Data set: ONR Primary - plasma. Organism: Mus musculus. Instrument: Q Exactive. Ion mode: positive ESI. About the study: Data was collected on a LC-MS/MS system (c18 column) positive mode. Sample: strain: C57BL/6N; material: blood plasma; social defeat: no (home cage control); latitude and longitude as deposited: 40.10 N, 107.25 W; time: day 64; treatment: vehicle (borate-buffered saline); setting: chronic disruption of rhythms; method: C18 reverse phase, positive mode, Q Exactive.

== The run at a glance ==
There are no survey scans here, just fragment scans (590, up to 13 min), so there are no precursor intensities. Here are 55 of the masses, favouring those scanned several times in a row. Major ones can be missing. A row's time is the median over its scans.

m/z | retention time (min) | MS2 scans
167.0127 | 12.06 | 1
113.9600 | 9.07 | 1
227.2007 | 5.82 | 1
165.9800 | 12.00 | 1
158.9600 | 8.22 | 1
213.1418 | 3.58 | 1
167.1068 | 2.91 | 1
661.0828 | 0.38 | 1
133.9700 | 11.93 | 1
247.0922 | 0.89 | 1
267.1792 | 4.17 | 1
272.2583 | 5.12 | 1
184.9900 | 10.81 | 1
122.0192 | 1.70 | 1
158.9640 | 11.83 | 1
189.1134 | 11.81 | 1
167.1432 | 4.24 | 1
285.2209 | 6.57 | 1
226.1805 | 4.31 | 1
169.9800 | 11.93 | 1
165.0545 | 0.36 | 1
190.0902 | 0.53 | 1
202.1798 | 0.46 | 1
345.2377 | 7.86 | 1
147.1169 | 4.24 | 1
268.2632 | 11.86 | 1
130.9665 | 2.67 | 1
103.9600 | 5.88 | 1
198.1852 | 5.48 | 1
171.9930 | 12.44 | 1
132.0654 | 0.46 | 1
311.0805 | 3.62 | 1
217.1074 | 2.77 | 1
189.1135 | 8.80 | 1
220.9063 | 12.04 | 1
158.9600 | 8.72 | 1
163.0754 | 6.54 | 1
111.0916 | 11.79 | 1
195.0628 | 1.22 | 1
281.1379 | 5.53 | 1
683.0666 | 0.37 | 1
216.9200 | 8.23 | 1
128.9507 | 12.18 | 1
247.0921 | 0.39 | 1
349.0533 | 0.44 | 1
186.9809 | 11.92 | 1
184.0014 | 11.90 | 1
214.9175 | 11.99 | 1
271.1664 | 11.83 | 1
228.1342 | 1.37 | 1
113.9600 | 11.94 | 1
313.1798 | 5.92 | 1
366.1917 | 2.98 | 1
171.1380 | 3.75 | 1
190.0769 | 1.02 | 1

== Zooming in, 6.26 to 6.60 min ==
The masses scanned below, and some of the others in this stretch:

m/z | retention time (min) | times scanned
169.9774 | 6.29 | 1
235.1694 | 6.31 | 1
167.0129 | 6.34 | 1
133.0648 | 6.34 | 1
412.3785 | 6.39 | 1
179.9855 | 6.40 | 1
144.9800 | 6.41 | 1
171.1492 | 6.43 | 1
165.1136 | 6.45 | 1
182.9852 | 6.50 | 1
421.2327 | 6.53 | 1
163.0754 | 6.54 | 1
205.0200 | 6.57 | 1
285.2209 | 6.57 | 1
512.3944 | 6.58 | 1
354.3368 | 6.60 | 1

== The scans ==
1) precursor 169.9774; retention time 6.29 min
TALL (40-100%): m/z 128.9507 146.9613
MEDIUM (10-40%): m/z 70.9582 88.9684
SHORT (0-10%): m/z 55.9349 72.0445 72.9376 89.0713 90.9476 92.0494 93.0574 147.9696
Likely inorganic or metal-containing ion. Estimated probability 0.80.

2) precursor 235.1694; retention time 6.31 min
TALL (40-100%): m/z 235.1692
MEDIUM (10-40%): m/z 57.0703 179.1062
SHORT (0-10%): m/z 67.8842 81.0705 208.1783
[M+H]+ of C15H22O2, probably 3,5-Ditert-butyl-4-hydroxybenzaldehyde, CC(C)(C)c1cc(C=O)cc(C(C)(C)C)c1O. Estimated probability 0.87.
Possible structures for C15H22O2 [M+H]+ (probability): 3,5-Ditert-butyl-4-hydroxybenzaldehyde, CC(C)(C)c1cc(C=O)cc(C(C)(C)C)c1O 87% | 3,5-Di-tert-butylsalicylaldehyde, CC(C)(C)c1cc(C=O)c(O)c(C(C)(C)C)c1 6% | not listed 7%

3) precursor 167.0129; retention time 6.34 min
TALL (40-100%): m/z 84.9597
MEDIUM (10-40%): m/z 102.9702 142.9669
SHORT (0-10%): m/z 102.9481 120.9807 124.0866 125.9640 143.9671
Reads as calcium adduct ion (CaC5H7N2O2+). Estimated probability 0.86.

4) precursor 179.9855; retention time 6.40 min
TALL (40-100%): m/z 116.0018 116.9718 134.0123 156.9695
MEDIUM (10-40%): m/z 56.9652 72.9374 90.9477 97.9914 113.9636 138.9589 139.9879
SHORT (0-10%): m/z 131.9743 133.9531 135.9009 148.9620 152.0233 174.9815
Likely inorganic or metal-containing ion. Estimated probability 0.80.

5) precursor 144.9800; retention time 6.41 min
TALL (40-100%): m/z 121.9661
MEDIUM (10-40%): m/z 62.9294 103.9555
Likely inorganic or metal-containing ion. This scan alone may not settle the call. Estimated probability 0.78.

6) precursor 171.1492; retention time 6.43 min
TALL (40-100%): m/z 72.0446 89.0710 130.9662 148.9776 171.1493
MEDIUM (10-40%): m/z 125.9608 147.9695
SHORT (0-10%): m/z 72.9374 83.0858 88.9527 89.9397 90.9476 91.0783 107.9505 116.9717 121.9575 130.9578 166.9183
Fragment formulas: 89.0710 C3H9N2O+, 83.0858 C6H11+, 72.0446 C3H6NO+. Tentative composition C9H19N2O+.

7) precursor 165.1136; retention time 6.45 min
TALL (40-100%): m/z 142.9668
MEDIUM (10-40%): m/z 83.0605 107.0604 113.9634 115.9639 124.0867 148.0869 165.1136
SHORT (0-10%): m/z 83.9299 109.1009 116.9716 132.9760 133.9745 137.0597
Fragments: 148.0869 C8H10N3+, 124.0867 C6H10N3+, 107.0604 C6H7N2+, 83.0605 C4H7N2+. Tentative composition C8H13N4+. Much of the strong signal is not assigned to this ion.

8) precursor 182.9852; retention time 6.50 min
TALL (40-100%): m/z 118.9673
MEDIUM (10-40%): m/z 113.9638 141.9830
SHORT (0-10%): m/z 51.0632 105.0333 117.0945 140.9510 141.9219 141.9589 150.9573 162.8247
Likely inorganic or metal-containing ion. Estimated probability 0.80.

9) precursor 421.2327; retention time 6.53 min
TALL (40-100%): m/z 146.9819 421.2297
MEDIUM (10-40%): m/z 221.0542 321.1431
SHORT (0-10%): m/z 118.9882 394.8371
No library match. Tentative formulas, best first: C18H39NaO7P+ 0.64. The first would be C18H39O7P as [M+Na]+.

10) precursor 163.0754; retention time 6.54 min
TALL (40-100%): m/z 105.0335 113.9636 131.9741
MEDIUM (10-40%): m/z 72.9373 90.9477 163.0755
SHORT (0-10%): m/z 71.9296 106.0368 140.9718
Ion formula C10H11O2+; adduct and structure open. Much of the strong signal is not assigned to this ion.

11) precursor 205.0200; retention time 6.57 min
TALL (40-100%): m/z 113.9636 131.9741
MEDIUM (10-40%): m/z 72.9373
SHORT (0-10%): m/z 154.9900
Likely inorganic or metal-containing ion. Estimated probability 0.80.

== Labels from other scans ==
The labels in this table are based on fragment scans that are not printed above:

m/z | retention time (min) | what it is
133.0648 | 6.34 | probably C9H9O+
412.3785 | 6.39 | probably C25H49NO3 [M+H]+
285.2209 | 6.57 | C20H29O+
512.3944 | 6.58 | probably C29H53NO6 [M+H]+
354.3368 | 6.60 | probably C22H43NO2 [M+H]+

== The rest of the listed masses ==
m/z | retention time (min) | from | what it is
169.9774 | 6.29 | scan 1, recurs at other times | probably an inorganic or metal-containing ion (perhaps background, or a peak's tail)
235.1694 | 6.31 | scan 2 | likely 3,5-Ditert-butyl-4-hydroxybenzaldehyde, C15H22O2 [M+H]+, usually a lab contaminant
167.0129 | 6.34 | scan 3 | probably a calcium adduct ion
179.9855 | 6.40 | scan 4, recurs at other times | probably an inorganic or metal-containing ion (perhaps background, or a peak's tail)
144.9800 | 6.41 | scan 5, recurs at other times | probably an inorganic or metal-containing ion (perhaps background, or a peak's tail)
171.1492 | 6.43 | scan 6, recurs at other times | tentatively C9H19N2O+ (perhaps background, or a peak's tail)
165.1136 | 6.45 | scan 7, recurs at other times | tentatively C8H13N4+ (the spectrum may be mixed) (perhaps background, or a peak's tail)
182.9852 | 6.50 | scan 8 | probably an inorganic or metal-containing ion
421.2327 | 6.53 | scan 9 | no label
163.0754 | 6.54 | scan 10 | probably C10H11O2+ (the spectrum may be mixed)
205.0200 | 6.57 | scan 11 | probably an inorganic or metal-containing ion